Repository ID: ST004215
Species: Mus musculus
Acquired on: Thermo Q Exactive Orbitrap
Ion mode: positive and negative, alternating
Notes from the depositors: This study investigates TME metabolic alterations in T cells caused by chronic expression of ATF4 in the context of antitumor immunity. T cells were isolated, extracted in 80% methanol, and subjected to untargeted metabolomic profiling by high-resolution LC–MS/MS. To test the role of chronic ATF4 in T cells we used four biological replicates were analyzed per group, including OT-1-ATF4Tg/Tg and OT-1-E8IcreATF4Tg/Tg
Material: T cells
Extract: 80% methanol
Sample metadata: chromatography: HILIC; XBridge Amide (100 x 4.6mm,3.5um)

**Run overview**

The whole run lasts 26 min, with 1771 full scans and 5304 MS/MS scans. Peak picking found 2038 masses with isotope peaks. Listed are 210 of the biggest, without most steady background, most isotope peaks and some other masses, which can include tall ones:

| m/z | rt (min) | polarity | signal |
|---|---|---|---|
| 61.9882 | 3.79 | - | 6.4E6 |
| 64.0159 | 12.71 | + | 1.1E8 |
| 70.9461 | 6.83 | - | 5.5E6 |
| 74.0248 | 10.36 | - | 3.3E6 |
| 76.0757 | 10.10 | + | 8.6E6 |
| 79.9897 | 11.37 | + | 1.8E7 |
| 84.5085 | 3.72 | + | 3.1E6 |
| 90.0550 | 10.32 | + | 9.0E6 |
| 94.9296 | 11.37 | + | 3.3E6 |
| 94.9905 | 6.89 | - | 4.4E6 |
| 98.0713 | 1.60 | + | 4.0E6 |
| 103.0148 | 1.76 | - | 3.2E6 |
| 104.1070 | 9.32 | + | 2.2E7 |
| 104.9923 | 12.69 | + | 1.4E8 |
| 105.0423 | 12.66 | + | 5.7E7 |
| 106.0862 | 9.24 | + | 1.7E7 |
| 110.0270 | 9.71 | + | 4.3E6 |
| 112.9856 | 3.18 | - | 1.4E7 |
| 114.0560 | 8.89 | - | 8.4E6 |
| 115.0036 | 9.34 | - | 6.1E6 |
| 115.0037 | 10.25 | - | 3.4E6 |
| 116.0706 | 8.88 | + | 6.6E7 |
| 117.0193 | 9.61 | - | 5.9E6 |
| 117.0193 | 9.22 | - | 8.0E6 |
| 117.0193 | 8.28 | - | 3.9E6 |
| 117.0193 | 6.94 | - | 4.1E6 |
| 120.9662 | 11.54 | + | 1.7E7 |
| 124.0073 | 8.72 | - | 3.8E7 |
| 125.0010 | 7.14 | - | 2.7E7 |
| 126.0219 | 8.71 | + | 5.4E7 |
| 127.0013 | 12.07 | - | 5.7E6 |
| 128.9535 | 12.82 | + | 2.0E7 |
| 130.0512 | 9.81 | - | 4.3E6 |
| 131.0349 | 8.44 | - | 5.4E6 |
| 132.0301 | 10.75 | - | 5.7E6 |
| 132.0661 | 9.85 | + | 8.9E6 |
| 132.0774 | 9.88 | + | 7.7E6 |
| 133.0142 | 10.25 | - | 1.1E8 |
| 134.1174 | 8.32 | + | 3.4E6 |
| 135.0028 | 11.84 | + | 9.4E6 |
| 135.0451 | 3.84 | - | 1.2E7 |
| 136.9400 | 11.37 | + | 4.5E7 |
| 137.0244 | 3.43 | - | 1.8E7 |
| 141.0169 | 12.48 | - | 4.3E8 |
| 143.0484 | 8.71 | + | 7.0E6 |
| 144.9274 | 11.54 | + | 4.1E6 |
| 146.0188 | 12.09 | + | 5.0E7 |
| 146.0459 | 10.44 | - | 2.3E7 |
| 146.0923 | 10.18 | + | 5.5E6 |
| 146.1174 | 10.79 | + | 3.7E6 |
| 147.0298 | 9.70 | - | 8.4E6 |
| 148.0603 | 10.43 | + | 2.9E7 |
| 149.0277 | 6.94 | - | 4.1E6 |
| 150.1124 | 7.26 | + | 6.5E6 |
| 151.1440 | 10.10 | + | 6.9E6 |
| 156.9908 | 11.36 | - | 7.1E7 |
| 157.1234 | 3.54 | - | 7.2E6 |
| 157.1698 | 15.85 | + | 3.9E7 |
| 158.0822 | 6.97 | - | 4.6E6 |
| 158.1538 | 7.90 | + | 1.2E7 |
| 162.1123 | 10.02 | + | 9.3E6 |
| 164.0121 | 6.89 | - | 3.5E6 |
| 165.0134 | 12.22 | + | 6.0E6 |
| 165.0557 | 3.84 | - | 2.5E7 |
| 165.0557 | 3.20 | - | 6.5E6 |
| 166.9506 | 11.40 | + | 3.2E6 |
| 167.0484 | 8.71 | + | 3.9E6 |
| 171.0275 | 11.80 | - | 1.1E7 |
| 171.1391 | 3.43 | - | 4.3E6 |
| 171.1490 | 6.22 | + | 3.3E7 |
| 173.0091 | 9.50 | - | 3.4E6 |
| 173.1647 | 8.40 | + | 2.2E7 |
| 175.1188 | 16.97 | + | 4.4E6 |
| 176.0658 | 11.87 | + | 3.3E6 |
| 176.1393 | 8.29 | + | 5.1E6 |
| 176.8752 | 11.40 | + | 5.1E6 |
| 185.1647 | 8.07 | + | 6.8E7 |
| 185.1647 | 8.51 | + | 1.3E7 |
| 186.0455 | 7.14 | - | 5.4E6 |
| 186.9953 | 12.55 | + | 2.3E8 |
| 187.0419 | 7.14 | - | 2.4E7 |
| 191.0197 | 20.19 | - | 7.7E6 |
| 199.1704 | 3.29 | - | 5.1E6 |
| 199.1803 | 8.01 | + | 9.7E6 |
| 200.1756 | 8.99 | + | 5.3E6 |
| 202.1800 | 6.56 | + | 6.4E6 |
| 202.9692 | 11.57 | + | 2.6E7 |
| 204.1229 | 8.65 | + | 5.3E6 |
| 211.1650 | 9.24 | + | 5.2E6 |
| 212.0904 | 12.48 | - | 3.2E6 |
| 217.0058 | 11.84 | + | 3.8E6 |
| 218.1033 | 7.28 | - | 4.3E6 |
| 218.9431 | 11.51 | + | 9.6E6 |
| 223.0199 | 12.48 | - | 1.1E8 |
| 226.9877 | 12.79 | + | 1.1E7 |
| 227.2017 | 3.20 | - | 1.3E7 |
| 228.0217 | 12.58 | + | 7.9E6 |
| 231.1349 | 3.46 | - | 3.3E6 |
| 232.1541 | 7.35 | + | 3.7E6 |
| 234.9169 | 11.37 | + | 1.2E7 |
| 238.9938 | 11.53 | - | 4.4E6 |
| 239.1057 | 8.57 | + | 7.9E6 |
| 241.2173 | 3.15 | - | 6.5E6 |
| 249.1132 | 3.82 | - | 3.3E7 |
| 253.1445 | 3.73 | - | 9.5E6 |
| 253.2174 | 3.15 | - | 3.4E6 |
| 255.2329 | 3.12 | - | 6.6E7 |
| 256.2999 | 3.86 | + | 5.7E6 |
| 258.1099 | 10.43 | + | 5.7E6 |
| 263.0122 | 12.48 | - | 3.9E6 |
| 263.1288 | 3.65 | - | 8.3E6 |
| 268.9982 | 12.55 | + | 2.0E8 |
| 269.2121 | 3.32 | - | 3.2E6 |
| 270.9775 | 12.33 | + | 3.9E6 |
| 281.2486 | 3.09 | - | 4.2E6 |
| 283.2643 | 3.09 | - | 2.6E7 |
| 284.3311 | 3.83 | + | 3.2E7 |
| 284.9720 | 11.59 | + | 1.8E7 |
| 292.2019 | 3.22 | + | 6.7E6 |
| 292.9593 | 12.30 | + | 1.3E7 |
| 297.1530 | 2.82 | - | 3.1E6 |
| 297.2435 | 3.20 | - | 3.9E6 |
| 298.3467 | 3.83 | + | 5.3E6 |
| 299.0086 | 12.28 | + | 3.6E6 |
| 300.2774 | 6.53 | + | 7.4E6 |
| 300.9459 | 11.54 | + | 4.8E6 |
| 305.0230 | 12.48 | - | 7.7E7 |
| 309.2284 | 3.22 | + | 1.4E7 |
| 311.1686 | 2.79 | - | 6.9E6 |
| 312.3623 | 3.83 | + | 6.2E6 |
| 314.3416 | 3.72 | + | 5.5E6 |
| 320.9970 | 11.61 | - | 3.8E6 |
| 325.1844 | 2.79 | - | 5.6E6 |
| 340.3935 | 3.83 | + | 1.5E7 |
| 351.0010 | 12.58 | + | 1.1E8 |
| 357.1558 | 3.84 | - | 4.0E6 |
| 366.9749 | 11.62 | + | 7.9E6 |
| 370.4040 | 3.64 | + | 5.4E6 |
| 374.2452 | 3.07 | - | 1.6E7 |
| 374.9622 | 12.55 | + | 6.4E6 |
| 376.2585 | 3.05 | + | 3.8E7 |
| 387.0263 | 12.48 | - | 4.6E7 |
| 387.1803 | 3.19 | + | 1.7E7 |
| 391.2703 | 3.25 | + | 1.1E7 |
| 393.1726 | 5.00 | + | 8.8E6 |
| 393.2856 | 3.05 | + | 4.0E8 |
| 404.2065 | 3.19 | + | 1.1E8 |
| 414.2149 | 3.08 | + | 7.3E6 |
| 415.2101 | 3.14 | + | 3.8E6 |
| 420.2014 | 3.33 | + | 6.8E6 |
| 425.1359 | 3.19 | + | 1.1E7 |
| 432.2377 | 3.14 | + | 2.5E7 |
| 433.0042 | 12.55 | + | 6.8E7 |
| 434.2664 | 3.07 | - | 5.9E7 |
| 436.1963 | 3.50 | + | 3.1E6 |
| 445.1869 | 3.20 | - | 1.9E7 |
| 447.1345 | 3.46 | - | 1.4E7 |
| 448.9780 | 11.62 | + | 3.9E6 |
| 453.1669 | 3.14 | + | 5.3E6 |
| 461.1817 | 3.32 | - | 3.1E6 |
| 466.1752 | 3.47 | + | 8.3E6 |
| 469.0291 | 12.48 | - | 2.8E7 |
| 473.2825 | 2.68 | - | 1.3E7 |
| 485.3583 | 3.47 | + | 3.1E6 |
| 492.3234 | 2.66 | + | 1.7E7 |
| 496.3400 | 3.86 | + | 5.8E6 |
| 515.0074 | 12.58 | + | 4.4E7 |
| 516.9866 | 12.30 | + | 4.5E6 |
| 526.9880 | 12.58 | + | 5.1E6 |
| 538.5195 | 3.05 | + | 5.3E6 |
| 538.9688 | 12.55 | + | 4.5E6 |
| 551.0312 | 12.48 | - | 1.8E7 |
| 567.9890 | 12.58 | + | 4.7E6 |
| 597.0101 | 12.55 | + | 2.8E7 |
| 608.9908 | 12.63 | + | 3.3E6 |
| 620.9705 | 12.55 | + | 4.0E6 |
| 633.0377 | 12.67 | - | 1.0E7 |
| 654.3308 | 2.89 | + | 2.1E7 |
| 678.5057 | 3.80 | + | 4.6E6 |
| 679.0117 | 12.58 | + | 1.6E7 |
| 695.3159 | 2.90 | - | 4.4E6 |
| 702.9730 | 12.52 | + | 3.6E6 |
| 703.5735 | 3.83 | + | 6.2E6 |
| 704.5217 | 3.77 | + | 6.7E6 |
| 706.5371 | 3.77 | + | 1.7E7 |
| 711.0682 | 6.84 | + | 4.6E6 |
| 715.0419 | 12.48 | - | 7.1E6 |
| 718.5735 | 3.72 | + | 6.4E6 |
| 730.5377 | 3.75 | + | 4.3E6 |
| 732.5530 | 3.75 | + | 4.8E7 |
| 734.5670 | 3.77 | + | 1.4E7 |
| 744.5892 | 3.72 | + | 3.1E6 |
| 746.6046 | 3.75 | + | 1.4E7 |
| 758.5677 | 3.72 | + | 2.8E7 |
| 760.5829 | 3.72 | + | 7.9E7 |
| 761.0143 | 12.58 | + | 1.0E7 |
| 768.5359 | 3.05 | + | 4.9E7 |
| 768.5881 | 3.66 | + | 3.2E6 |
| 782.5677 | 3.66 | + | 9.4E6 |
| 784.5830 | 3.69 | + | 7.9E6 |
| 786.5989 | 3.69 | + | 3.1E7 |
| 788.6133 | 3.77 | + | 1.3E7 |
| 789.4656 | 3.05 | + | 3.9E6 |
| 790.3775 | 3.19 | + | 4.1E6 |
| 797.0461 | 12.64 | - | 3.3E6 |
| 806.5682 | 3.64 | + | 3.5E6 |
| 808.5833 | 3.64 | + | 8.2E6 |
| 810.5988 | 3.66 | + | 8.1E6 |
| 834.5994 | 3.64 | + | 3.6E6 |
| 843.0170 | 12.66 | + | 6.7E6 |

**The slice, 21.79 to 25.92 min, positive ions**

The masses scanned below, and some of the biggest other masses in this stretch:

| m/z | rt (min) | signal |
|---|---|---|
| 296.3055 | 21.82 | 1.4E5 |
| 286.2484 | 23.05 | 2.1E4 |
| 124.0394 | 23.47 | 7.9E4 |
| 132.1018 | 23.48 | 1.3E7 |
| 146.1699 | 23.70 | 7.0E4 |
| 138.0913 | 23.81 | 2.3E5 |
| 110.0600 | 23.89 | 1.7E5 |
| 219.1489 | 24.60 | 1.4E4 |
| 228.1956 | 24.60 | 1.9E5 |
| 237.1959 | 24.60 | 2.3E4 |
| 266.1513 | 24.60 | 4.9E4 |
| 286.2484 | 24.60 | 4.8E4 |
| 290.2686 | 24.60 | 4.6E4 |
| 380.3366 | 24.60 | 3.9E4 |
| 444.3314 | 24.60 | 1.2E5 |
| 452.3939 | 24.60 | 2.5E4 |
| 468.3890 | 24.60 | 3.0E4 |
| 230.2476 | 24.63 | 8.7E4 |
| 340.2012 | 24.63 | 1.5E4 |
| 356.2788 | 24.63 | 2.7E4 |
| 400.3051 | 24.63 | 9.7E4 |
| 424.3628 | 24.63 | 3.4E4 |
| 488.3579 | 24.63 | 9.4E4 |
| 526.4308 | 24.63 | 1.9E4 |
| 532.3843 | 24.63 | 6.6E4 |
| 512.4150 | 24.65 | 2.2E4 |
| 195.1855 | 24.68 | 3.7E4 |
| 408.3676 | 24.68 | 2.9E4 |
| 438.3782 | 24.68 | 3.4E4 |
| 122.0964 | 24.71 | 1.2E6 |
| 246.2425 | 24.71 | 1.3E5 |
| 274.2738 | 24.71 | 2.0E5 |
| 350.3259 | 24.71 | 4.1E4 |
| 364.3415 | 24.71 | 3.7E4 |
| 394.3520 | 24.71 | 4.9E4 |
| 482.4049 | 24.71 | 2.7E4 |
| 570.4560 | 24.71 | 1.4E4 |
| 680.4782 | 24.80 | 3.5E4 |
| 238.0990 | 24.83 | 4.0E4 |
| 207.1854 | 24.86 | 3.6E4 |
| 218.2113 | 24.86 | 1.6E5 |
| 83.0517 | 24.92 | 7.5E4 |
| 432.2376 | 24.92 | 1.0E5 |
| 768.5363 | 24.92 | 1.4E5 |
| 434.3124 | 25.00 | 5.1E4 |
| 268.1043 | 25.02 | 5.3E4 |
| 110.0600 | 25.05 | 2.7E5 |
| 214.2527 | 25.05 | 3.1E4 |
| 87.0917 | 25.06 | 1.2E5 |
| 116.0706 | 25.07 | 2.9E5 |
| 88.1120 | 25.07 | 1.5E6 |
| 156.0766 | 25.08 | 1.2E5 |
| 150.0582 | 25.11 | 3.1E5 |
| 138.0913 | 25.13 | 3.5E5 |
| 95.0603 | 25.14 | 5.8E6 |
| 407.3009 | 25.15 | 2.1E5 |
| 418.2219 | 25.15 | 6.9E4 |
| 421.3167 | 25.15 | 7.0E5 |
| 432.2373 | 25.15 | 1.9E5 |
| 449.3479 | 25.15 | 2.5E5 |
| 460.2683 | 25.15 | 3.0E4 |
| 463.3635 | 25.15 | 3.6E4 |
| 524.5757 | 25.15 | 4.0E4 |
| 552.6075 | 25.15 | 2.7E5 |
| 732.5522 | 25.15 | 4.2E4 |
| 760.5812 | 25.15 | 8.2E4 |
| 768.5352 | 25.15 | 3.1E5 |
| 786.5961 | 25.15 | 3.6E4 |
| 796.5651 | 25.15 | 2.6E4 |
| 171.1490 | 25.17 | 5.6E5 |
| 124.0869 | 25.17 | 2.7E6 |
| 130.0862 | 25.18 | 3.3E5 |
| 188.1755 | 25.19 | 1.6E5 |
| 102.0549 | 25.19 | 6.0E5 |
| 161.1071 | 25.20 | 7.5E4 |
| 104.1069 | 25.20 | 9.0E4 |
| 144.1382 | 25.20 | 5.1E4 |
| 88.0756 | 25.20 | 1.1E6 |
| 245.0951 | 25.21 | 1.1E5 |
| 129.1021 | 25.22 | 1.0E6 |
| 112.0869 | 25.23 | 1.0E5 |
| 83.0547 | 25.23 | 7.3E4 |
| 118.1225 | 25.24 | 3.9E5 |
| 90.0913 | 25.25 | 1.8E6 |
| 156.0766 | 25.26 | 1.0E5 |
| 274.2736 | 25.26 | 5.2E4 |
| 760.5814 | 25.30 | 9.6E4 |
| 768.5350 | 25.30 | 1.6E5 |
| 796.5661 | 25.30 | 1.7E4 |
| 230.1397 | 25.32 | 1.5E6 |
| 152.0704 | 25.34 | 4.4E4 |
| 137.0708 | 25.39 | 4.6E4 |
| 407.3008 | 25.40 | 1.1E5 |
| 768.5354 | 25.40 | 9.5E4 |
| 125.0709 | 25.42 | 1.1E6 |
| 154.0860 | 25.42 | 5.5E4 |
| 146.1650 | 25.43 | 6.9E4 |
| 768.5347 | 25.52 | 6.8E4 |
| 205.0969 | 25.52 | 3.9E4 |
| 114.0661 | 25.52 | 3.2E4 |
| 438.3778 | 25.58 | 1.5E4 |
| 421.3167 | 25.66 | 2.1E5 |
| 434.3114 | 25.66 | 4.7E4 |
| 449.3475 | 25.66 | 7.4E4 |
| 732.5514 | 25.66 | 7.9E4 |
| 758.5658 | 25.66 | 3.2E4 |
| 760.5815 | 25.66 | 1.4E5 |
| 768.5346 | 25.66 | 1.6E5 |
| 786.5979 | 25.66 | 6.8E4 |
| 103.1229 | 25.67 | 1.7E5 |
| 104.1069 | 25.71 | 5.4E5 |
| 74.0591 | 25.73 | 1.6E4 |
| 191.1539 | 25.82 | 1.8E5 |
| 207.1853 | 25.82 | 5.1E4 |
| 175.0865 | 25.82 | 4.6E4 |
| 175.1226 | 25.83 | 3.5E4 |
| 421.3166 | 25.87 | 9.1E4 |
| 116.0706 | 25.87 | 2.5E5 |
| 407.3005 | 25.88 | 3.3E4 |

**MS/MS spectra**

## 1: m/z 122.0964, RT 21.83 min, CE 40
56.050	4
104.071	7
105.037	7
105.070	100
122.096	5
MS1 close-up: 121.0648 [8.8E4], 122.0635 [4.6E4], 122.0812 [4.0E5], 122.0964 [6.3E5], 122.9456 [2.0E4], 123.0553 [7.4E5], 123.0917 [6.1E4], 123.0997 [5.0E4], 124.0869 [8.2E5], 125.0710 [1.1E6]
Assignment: The ion is C8H12N+. Confidence 1.00. Likely class: Benzene and substituted derivatives.
Peaks:
56.050: C3H6N+ loss of C5H6
105.070: C8H9+ loss of NH3
122.096: precursor

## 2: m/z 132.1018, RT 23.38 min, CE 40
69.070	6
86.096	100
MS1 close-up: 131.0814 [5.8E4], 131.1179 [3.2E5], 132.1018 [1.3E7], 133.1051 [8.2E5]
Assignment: Ion C6H14NO2+, likely [M+H]+ of C6H13NO2; structure open. Confidence 0.78. Likely class: Carboxylic acids and derivatives.
Ranked candidates for C6H13NO2 [M+H]+:
Leucine, CC(C)CC(N)C(=O)O (0.36)
Isoleucine, CCC(C)C(N)C(=O)O (0.07)
other (0.57)
Peaks:
69.070: C5H9+ loss of CH5NO2
86.096: C5H12N+ loss of CH2O2

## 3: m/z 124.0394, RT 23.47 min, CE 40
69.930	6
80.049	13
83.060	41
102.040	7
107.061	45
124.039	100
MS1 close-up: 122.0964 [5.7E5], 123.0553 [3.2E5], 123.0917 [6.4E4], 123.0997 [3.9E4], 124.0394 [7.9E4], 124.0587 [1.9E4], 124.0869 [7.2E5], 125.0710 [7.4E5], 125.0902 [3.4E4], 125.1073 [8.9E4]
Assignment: Tentative composition C6H6NO2+. A better scan would help confirm this. The spectrum may be mixed.

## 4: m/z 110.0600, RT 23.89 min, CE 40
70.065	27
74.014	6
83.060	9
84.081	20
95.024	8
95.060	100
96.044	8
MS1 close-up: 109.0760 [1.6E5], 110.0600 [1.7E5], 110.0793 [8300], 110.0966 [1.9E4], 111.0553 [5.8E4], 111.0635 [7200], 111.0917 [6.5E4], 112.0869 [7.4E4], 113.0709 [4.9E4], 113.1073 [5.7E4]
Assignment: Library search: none. No confident formula. Small ions: 96.044 C5H6NO+, 70.065 C4H8N+. Possible markers: 70.065 (proline immonium).

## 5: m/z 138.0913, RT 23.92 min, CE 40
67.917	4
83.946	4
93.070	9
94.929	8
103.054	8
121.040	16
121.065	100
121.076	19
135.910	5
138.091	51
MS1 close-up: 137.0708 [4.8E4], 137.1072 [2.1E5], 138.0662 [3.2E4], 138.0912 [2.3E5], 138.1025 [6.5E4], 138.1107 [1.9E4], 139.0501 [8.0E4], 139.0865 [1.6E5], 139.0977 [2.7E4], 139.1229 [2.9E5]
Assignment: Tentative composition C8H12NO+. The call may need more than this one scan. Confidence 0.84.
Peaks:
93.070: C7H9+ loss of CH3NO
103.054: C8H7+ loss of H2O + NH3
121.065: C8H9O+ loss of NH3
138.091: precursor

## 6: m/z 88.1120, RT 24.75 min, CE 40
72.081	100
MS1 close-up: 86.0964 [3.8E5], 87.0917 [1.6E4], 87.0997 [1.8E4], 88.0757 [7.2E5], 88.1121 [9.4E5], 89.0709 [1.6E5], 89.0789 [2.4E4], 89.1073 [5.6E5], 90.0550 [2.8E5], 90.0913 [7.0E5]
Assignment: The ion is C5H14N+. Confidence 1.00. Likely class: Organonitrogen compounds.
Ranked candidates for C5H13N [M+H]+:
N,N-Dimethylisopropylamine, CC(C)N(C)C (0.10)
N,N-dimethylpropan-1-amine, CCCN(C)C (0.05)
other (0.85)
Peaks:
72.081: C4H10N+ loss of CH4

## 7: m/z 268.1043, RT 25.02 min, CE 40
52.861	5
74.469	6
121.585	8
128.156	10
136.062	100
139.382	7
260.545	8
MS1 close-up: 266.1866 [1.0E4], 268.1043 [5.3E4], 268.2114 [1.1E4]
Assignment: The ion is C10H14N5O4+. A better scan would help confirm this. Confidence 0.90.
Ranked candidates for C10H13N5O4 [M+H]+:
Adenosine, Nc1ncnc2c1ncn2C1OC(CO)C(O)C1O (0.24)
2-(hydroxymethyl)-5-(2-imino-1H-purin-9-yl)oxolane-3,4-diol, N=c1nc2c(c[nH]1)ncn2C1OC(CO)C(O)C1O (0.03)
other (0.73)
Peaks:
136.062: C5H6N5+

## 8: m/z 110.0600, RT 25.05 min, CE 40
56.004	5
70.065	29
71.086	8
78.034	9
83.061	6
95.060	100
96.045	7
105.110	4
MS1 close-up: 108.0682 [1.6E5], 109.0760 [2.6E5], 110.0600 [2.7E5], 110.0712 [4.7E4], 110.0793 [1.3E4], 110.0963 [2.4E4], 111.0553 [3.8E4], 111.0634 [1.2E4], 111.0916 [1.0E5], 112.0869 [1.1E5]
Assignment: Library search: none. No confident formula. Small ions: 96.045 C5H6NO+, 78.034 C5H4N+, 70.065 C4H8N+. Possible markers: 70.065 (proline immonium).

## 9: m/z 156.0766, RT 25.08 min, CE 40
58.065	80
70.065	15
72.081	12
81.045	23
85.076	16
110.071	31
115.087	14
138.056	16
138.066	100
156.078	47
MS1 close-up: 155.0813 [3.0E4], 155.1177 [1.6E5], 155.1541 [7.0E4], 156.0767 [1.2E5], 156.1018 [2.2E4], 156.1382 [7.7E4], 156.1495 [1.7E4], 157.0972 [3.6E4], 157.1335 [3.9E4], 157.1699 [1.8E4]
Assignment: Ion C6H10N3O2+, likely [M+H]+ of C6H9N3O2; structure open. Confidence 0.88. The spectrum may be mixed.
Peaks:
58.065: C3H8N+ loss of C3H2N2O2
70.065: C4H8N+ loss of C2H2N2O2
72.081: C4H10N+ loss of C2N2O2
81.045: C4H5N2+ loss of C2H5NO2
85.076: C4H9N2+ loss of C2HNO2
110.071: C5H8N3+ loss of CH2O2
138.066: C6H8N3O+ loss of H2O
156.078: precursor

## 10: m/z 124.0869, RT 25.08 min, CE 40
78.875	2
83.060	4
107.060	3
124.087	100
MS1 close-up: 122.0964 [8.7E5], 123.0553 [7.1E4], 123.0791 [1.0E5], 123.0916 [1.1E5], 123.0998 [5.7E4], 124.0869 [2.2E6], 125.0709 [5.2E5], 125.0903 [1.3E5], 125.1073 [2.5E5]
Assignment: The ion is C6H10N3+. Confidence 1.00.
Peaks:
83.060: C4H7N2+ loss of C2H3N
107.060: C6H7N2+ loss of NH3
124.087: precursor

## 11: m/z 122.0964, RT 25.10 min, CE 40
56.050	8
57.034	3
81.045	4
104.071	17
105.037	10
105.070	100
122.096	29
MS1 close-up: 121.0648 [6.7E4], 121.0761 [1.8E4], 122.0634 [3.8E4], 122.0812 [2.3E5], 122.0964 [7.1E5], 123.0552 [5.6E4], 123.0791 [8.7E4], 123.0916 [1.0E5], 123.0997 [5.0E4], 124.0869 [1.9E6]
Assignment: The ion is C8H12N+. Confidence 1.00.
Peaks:
56.050: C3H6N+ loss of C5H6
105.070: C8H9+ loss of NH3
122.096: precursor

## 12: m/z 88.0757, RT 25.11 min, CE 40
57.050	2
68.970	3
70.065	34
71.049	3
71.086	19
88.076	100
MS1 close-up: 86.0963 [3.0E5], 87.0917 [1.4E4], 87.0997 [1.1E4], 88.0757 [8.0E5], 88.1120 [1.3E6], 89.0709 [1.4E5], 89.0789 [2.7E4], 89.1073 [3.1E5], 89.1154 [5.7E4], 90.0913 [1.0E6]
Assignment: Ion C4H10NO+, likely [M+H]+ of C4H9NO; structure open. Confidence 0.98.
Peaks:
70.065: C4H8N+ loss of H2O
71.049: C4H7O+ loss of NH3
88.076: precursor

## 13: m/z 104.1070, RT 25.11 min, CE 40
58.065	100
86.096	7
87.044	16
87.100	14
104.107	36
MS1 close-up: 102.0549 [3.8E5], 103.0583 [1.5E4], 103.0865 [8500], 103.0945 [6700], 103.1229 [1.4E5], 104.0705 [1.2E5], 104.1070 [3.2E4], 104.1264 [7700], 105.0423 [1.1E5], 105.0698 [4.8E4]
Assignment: The ion is C5H14NO+. Confidence 0.99.
Peaks:
58.065: C3H8N+ loss of C2H6O
86.096: C5H12N+ loss of H2O
104.107: precursor

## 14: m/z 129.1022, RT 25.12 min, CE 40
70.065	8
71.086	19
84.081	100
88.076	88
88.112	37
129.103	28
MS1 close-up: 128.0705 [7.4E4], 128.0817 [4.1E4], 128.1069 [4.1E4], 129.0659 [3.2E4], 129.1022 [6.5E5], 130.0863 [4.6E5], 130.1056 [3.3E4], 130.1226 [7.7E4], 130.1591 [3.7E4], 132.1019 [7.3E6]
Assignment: The ion is C6H13N2O+. Confidence 1.00.
Peaks:
70.065: C4H8N+ loss of C2H5NO
71.086: C5H11+ loss of CH2N2O
84.081: C5H10N+ loss of CH3NO
88.076: C4H10NO+ loss of C2H3N
129.103: precursor

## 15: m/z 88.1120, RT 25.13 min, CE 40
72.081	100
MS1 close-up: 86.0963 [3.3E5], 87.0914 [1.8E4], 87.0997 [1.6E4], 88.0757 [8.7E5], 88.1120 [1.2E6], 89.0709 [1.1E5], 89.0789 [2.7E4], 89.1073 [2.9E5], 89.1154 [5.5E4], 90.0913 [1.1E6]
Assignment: The ion is C5H14N+. Confidence 1.00. Likely class: Organonitrogen compounds.
Ranked candidates for C5H13N [M+H]+:
N,N-Dimethylisopropylamine, CC(C)N(C)C (0.10)
N,N-dimethylpropan-1-amine, CCCN(C)C (0.05)
other (0.85)
Peaks:
72.081: C4H10N+ loss of CH4

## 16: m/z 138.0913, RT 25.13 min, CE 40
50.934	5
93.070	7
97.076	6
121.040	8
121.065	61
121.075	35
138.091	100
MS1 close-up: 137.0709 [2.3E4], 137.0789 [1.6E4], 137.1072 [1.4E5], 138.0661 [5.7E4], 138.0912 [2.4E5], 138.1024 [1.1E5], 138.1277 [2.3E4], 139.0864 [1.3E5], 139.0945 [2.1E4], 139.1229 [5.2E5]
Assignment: The ion is C8H12NO+. Confidence 1.00.
Peaks:
93.070: C7H9+ loss of CH3NO
121.065: C8H9O+ loss of NH3
138.091: precursor

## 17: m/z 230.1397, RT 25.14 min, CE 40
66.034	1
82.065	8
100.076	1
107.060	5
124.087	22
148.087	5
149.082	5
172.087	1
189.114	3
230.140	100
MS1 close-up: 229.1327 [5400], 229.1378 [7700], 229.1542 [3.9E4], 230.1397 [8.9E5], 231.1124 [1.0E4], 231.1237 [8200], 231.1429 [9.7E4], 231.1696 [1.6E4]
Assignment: The ion is C12H16N5+. Confidence 0.94. Likely class: Diazines.
Peaks:
66.034: C4H4N+
82.065: C5H8N+
107.060: C6H7N2+
124.087: C6H10N3+
148.087: C8H10N3+ loss of C4H6N2
149.082: C7H9N4+ loss of C5H7N
189.114: C10H13N4+ loss of C2H3N
230.140: precursor

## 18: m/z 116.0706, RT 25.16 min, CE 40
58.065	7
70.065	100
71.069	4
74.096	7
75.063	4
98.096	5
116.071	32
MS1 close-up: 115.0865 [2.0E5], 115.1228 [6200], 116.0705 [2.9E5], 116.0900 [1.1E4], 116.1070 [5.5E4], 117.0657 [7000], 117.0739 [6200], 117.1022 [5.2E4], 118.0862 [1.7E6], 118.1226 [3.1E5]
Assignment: The ion is C5H10NO2+. Confidence 1.00. Likely class: Carboxylic acids and derivatives. Possibly formed in the source.
Peaks:
58.065: C3H8N+ loss of C2H2O2
70.065: C4H8N+ loss of CH2O2
116.071: precursor

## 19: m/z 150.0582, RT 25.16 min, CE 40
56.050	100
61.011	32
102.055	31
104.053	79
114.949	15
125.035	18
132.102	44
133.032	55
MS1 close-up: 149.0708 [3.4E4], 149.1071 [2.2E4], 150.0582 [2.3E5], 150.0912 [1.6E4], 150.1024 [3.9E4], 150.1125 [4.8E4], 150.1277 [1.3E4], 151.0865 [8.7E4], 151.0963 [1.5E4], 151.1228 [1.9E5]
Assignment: [M+H]+ of Methionine (C5H11NO2S); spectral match. CSCCC(N)C(=O)O. Compound class: Carboxylic acids and derivatives.
Peaks:
56.050: C3H6N+ loss of C2H6O2S
61.011: C2H5S+ loss of C3H7NO2
102.055: C4H8NO2+ loss of CH4S
104.053: C4H10NS+ loss of CH2O2
133.032: C5H9O2S+ loss of NH3

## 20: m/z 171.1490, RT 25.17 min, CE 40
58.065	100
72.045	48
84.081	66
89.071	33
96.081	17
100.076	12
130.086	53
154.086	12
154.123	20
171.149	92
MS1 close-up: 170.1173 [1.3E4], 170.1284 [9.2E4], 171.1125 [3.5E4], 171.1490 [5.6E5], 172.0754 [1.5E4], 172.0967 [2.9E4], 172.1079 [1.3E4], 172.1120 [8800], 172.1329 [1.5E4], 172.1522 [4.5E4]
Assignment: The ion is C9H19N2O+. Confidence 0.94.
Peaks:
58.065: C3H8N+
72.045: C3H6NO+ loss of C6H13N
84.081: C5H10N+ loss of C4H9NO
89.071: C3H9N2O+ loss of C6H10
96.081: C6H10N+ loss of C3H9NO
100.076: C5H10NO+ loss of C4H9N
154.123: C9H16NO+ loss of NH3
171.149: precursor

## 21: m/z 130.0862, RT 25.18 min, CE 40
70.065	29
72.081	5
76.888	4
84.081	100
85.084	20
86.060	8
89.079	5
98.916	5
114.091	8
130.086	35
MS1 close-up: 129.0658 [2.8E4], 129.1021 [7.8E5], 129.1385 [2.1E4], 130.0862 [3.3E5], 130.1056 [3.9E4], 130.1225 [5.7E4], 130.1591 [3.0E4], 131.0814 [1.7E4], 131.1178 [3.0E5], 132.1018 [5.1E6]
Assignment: Ion C6H12NO2+, likely [M+H]+ of C6H11NO2; structure open. Confidence 0.93. Likely class: Carboxylic acids and derivatives.
Peaks:
70.065: C4H8N+ loss of C2H4O2
72.081: C4H10N+ loss of C2H2O2
84.081: C5H10N+ loss of CH2O2
86.060: C4H8NO+ loss of C2H4O
130.086: precursor

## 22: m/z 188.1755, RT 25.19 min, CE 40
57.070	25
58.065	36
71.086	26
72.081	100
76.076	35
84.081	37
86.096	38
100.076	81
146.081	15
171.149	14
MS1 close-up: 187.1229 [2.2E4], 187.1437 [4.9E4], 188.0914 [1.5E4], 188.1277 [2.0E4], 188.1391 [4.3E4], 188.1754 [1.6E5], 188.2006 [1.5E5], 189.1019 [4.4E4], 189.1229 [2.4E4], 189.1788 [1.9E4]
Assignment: Level 3: C9H21N3O | [M+H]+ | N1-Acetylspermidine or isomer | N(CCCCN)CCCNC(C)=O. (Organic acids and derivatives / Carboximidic acids and derivatives).
Peaks:
58.065: C3H8N+
72.081: C4H10N+
84.081: C5H10N+
86.096: C5H12N+
100.076: C5H10NO+ loss of C4H12N2
171.149: C9H19N2O+ loss of NH3

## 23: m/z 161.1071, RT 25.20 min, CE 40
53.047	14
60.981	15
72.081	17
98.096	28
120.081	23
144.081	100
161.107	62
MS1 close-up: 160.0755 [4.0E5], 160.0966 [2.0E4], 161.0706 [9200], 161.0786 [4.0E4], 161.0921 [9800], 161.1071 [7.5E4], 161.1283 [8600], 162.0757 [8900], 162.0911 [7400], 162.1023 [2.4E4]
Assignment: Ion C10H13N2+, likely [M+H]+ of C10H12N2; structure open. Confidence 0.74.
Ranked candidates for C10H12N2 [M+H]+:
Tryptamine, NCCc1c[nH]c2ccccc12 (0.17)
other (0.83)
Peaks:
72.081: C4H10N+ loss of C6H3N
120.081: C8H10N+ loss of C2H3N
144.081: C10H10N+ loss of NH3
161.107: precursor

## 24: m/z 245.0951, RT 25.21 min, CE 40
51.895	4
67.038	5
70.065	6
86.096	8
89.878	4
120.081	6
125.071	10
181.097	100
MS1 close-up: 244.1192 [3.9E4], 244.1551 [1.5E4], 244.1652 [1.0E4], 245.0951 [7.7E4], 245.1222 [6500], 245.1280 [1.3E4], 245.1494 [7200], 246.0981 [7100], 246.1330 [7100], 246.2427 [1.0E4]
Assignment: Ion C10H17N2O3S+, likely [M+H]+ of C10H16N2O3S; structure open. Confidence 0.96. Likely class: Carboxylic acids and derivatives.
Ranked candidates for C10H16N2O3S [M+H]+:
Cyclo(L-Pro-OMet), C[S+]([O-])CCC1NC(=O)C2CCCN2C1=O (0.30)
other (0.70)
Peaks:
70.065: C4H8N+
86.096: C5H12N+
120.081: C8H10N+
125.071: C6H9N2O+
181.097: C9H13N2O2+ loss of CH4OS

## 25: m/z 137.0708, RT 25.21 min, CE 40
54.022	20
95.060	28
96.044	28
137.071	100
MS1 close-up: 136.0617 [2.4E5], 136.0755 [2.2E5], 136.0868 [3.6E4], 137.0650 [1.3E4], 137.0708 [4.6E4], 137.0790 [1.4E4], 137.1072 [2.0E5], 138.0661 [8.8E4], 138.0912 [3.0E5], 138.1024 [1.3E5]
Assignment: The ion is C7H9N2O+. Confidence 0.99.
Peaks:
95.060: C5H7N2+ loss of C2H2O
96.044: C5H6NO+ loss of C2H3N
137.071: precursor

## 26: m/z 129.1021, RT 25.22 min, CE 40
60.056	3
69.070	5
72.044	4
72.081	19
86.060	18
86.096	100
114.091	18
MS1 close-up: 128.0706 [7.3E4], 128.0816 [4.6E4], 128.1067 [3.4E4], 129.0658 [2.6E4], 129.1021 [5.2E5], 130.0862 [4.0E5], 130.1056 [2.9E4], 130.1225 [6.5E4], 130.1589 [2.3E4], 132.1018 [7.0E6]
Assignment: The ion is C6H13N2O+. Confidence 0.99.
Peaks:
69.070: C5H9+ loss of CH4N2O
72.044: C3H6NO+ loss of C3H7N
72.081: C4H10N+ loss of C2H3NO
86.060: C4H8NO+ loss of C2H5N
86.096: C5H12N+ loss of HNCO

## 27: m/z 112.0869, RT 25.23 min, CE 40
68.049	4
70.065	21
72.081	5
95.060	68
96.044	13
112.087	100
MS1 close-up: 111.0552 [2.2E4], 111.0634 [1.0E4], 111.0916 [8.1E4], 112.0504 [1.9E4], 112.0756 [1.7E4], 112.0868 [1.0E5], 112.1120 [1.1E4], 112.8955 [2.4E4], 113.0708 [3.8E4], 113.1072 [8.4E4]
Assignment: Ion C5H10N3+, likely [M+H]+ of C5H9N3; structure open. Confidence 0.87.
Ranked candidates for C5H9N3 [M+H]+:
2,5-dihydropyrrole-1-carboximidamide, N=C(N)N1CC=CC1 (0.18)
other (0.82)
Peaks:
68.049: C4H6N+ loss of CH4N2
70.065: C4H8N+ loss of CH2N2
72.081: C4H10N+ loss of CN2
95.060: C5H7N2+ loss of NH3
112.087: precursor

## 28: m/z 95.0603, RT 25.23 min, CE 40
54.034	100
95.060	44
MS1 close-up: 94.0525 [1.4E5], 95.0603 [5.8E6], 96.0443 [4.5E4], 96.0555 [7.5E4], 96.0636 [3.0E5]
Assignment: The ion is C5H7N2+. A better scan would help confirm this. Confidence 0.96.
Peaks:
54.034: C3H4N+ loss of C2H3N
95.060: precursor

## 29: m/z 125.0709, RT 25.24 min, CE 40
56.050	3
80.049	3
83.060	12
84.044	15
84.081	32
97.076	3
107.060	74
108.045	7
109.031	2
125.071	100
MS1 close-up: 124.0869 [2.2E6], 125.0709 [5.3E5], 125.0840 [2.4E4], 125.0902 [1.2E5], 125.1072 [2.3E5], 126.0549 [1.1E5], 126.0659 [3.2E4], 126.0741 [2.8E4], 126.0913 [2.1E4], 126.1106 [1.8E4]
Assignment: The ion is C6H9N2O+. Confidence 0.99.
Peaks:
83.060: C4H7N2+ loss of C2H2O
84.044: C4H6NO+ loss of C2H3N
97.076: C5H9N2+ loss of CO
107.060: C6H7N2+ loss of H2O
108.045: C6H6NO+ loss of NH3
125.071: precursor

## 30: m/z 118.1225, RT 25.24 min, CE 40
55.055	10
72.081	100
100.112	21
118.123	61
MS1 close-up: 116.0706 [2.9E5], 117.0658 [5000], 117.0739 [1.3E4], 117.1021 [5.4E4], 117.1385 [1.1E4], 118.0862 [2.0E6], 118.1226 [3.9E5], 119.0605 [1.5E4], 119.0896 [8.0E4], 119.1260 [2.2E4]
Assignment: [M+H]+ of C6H15NO, probably N,N-Diethylethanolamine, CCN(CC)CCO. Confidence 0.80. Likely class: Organonitrogen compounds. The spectrum may be mixed.
Ranked candidates for C6H15NO [M+H]+:
N,N-Diethylethanolamine, CCN(CC)CCO (0.80)
other (0.20)
Peaks:
55.055: C4H7+
72.081: C4H10N+ loss of C2H6O
100.112: C6H14N+ loss of H2O
118.123: precursor

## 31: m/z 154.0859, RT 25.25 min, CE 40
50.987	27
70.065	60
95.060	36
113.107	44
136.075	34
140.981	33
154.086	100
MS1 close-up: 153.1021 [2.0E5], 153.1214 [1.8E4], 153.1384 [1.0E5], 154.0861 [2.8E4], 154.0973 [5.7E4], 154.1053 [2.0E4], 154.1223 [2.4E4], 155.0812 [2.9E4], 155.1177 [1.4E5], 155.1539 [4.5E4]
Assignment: Ion C8H12NO2+, likely [M+H]+ of C8H11NO2; structure open. The spectrum may be mixed.

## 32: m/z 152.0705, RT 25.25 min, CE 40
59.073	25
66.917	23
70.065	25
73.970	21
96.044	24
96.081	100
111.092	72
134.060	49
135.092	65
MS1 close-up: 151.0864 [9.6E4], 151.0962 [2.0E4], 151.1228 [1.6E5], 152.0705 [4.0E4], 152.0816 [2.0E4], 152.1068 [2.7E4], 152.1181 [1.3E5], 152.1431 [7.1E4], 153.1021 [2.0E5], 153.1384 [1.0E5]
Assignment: Ion C8H10NO2+, likely [M+H]+ of C8H9NO2; structure open. The spectrum may be mixed.

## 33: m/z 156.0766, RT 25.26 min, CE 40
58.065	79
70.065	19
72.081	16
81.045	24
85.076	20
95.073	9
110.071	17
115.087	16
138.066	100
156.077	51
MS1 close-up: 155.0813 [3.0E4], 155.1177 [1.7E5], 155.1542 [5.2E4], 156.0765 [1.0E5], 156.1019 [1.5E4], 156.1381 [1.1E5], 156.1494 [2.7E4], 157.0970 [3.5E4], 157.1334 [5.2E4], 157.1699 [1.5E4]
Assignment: Ion C6H10N3O2+, likely [M+H]+ of C6H9N3O2; structure open. Confidence 0.96. Likely class: Diazines.
Ranked candidates for C6H9N3O2 [M+H]+:
Bacimethrin, COc1ncc(CO)c(N)n1 (0.06)
5-(hydroxymethyl)-6-(methylamino)-1H-pyrimidin-2-one, CNc1[nH]c(=O)ncc1CO (0.04)
4-amino-5-(hydroxymethyl)-1-methylpyrimidin-2-one, Cn1cc(CO)c(N)nc1=O (0.03)
other (0.87)
Peaks:
58.065: C3H8N+ loss of C3H2N2O2
70.065: C4H8N+ loss of C2H2N2O2
72.081: C4H10N+ loss of C2N2O2
81.045: C4H5N2+ loss of C2H5NO2
85.076: C4H9N2+ loss of C2HNO2
110.071: C5H8N3+ loss of CH2O2
138.066: C6H8N3O+ loss of H2O
156.077: precursor

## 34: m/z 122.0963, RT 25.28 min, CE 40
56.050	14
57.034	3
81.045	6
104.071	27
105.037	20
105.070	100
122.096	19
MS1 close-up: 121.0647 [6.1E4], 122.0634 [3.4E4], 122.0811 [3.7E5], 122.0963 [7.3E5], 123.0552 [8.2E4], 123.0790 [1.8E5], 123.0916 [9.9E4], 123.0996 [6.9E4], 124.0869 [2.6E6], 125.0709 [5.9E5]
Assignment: Ion C8H12N+, likely [M+H]+ of C8H11N; structure open. Confidence 0.99.
Ranked candidates for C8H11N [M+H]+:
Phenethylamine, NCCc1ccccc1 (0.35)
other (0.65)
Peaks:
56.050: C3H6N+ loss of C5H6
105.070: C8H9+ loss of NH3
122.096: precursor

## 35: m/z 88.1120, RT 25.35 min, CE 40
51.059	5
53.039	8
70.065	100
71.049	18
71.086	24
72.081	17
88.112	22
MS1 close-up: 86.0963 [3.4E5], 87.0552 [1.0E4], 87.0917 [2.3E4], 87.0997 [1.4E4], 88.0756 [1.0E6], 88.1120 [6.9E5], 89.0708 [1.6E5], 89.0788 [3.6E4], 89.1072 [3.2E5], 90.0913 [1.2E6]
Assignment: Ion C5H14N+, likely [M+H]+ of C5H13N; structure open. The spectrum may be mixed.

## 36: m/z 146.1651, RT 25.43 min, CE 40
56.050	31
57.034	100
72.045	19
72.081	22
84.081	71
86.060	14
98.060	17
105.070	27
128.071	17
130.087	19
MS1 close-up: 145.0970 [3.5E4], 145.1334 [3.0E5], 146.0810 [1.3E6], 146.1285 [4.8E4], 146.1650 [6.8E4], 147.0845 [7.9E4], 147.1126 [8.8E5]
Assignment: The ion is C7H20N3+. The spectrum may be mixed.

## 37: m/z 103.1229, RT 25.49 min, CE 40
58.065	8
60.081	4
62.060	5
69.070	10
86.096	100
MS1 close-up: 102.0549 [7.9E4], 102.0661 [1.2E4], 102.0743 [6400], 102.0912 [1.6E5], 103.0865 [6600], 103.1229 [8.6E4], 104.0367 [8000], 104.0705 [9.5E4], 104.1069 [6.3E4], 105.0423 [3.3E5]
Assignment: [M+H]+ of C5H14N2, probably Cadaverine, NCCCCCN. Confidence 0.75. Likely class: Organonitrogen compounds.
Ranked candidates for C5H14N2 [M+H]+:
Cadaverine, NCCCCCN (0.75)
other (0.25)
Peaks:
58.065: C3H8N+ loss of C2H7N
86.096: C5H12N+ loss of NH3

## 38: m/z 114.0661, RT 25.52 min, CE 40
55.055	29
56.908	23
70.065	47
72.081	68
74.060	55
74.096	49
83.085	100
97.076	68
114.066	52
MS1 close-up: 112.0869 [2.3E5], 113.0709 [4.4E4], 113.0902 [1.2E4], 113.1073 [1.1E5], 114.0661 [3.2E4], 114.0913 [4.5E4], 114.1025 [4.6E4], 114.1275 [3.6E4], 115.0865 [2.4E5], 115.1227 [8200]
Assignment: Ion C4H8N3O+, likely [M+H]+ of C4H7N3O; structure open. The spectrum may be mixed.

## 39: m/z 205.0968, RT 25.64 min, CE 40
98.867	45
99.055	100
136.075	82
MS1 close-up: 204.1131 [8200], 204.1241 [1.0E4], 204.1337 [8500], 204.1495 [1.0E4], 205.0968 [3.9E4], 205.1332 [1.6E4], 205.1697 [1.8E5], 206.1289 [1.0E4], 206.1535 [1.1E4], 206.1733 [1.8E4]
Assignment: Tentative composition C11H13N2O2+. Confidence 0.59. The spectrum may be mixed.
Peaks:
99.055: C4H7N2O+
136.075: C8H10NO+ loss of C3H3NO

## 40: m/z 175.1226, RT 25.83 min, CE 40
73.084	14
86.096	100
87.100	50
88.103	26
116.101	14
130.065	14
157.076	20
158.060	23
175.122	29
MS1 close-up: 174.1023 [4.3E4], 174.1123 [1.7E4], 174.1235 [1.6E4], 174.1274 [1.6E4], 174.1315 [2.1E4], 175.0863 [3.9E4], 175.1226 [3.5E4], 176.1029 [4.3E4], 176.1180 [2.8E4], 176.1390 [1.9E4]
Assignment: Ion C11H15N2+, likely [M+H]+ of C11H14N2; structure open. Much of the strong signal is not assigned to this ion. The spectrum may be mixed.

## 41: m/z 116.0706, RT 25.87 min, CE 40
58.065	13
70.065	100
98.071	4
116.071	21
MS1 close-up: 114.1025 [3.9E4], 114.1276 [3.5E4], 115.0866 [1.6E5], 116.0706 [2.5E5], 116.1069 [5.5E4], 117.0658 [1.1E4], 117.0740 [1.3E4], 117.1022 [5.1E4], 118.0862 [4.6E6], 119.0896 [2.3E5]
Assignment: Ion C5H10NO2+, likely [M+H]+ of C5H9NO2; structure open. Confidence 0.71. Likely class: Carboxylic acids and derivatives.
Ranked candidates for C5H9NO2 [M+H]+:
Proline, O=C(O)C1CCCN1 (0.20)
other (0.80)
Peaks:
58.065: C3H8N+ loss of C2H2O2
70.065: C4H8N+ loss of CH2O2
116.071: precursor

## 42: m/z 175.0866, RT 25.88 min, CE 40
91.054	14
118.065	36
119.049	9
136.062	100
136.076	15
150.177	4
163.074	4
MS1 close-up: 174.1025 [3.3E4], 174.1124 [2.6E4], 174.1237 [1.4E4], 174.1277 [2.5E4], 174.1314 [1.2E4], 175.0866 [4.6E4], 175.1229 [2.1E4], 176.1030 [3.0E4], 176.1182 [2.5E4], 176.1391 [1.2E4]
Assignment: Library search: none. No confident formula. Small ions: 136.062 C5H6N5+, 118.065 C8H8N+, 91.054 C7H7+. Possible markers: 136.062 (protonated adenine).

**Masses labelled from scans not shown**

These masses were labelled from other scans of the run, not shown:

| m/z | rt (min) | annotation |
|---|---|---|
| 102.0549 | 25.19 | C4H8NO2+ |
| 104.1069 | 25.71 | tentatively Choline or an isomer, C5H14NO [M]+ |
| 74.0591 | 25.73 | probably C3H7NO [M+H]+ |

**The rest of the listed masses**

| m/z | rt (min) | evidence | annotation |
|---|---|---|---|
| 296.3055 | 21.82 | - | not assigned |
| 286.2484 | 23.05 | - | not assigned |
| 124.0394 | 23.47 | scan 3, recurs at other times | tentatively C6H6NO2+ (the spectrum may be mixed) (perhaps background, or a peak's tail) |
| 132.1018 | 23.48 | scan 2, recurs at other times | probably C6H13NO2 [M+H]+ (perhaps background, or a peak's tail) |
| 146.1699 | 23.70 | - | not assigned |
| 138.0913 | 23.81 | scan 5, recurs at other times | tentatively C8H12NO+ (perhaps background, or a peak's tail) |
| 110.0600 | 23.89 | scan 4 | not assigned |
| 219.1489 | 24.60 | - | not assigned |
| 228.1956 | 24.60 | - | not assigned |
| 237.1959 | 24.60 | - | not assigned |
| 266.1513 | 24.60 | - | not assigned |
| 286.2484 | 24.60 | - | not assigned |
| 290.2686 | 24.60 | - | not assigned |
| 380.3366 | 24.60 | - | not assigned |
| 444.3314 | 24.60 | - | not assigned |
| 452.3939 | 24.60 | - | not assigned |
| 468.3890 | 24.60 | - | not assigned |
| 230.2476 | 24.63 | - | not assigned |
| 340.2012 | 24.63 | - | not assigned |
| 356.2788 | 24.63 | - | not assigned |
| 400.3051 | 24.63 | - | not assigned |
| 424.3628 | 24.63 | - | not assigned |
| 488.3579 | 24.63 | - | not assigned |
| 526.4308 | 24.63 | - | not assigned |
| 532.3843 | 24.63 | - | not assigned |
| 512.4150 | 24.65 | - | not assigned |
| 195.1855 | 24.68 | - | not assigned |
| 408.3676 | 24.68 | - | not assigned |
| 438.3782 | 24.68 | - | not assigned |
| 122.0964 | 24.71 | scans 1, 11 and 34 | probably C8H11N [M+H]+ |
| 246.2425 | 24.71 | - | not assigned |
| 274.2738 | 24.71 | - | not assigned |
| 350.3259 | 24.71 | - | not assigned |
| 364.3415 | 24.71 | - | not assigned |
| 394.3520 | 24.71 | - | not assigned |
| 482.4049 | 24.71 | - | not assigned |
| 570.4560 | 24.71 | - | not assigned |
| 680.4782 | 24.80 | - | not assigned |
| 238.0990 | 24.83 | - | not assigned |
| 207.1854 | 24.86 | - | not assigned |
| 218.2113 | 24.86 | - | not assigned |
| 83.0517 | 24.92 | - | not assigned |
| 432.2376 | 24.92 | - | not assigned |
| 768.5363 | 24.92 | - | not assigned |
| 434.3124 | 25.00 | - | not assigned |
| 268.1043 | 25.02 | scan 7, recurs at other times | probably C10H14N5O4+ (perhaps background, or a peak's tail) |
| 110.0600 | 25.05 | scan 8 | not assigned |
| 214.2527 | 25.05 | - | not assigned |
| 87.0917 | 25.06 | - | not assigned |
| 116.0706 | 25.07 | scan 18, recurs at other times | C5H10NO2+ (perhaps background, or a peak's tail) |
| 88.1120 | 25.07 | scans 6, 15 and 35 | probably C5H13N [M+H]+ (the spectrum may be mixed) |
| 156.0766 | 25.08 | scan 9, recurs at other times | probably C6H9N3O2 [M+H]+ (the spectrum may be mixed) (perhaps background, or a peak's tail) |
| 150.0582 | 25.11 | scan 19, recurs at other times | putatively Methionine, C5H11NO2S [M+H]+ (perhaps background, or a peak's tail) |
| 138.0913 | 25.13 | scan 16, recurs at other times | C8H12NO+ (perhaps background, or a peak's tail) |
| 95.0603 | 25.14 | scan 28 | probably C5H7N2+ |
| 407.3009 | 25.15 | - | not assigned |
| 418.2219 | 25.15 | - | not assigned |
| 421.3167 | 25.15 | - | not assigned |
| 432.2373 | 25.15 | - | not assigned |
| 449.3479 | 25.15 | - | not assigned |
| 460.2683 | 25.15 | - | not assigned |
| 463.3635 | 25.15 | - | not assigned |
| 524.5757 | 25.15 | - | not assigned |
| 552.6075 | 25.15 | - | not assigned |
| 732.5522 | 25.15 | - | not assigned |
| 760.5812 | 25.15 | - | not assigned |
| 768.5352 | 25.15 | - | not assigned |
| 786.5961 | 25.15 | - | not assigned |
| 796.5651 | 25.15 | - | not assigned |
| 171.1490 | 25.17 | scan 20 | C9H19N2O+ |
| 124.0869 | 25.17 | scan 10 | C6H10N3+ |
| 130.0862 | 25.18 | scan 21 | probably C6H11NO2 [M+H]+ |
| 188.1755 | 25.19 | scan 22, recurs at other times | tentatively N1-Acetylspermidine or an isomer, C9H21N3O [M+H]+ (perhaps background, or a peak's tail) |
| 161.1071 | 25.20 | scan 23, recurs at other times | probably C10H12N2 [M+H]+ (perhaps background, or a peak's tail) |
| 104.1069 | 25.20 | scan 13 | C5H14NO+ |
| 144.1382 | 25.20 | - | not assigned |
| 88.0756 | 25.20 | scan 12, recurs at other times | probably C4H9NO [M+H]+ (perhaps background, or a peak's tail) |
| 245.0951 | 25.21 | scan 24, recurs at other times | probably C10H16N2O3S [M+H]+ (perhaps background, or a peak's tail) |
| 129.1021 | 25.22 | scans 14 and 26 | C6H13N2O+ |
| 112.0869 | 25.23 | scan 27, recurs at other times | probably C5H9N3 [M+H]+ (perhaps background, or a peak's tail) |
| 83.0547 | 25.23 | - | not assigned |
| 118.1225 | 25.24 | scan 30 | likely N,N-Diethylethanolamine, C6H15NO [M+H]+ (the spectrum may be mixed), usually a lab contaminant |
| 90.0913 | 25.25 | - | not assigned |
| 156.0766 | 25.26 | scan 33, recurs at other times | probably C6H9N3O2 [M+H]+ (perhaps background, or a peak's tail) |
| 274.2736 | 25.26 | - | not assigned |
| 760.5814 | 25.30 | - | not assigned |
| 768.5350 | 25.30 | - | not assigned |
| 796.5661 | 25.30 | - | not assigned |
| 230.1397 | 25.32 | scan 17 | C12H16N5+ |
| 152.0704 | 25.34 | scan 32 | probably C8H9NO2 [M+H]+ (the spectrum may be mixed) |
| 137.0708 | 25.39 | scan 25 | C7H9N2O+ |
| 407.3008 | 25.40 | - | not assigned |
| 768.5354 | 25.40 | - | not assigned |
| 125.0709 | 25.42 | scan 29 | C6H9N2O+ |
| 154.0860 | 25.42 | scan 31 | probably C8H11NO2 [M+H]+ (the spectrum may be mixed) |
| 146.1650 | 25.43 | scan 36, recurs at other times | probably C7H20N3+ (the spectrum may be mixed) (perhaps background, or a peak's tail) |
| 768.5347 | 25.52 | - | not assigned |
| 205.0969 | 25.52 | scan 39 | tentatively C11H13N2O2+ (the spectrum may be mixed) |
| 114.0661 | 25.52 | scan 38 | probably C4H7N3O [M+H]+ (the spectrum may be mixed) |
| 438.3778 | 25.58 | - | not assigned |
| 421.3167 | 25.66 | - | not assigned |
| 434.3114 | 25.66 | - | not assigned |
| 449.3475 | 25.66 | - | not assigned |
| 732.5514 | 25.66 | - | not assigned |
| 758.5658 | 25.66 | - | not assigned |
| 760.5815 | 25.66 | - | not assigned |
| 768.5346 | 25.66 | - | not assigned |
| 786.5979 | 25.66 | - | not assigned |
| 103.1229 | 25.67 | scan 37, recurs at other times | likely Cadaverine, C5H14N2 [M+H]+ (perhaps background, or a peak's tail) |
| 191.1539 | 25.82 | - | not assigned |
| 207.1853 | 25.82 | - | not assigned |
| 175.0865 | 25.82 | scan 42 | not assigned |
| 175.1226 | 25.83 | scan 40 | probably C11H14N2 [M+H]+ (the spectrum may be mixed) |
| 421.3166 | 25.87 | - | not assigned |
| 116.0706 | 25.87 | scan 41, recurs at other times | probably C5H9NO2 [M+H]+ (perhaps background, or a peak's tail) |
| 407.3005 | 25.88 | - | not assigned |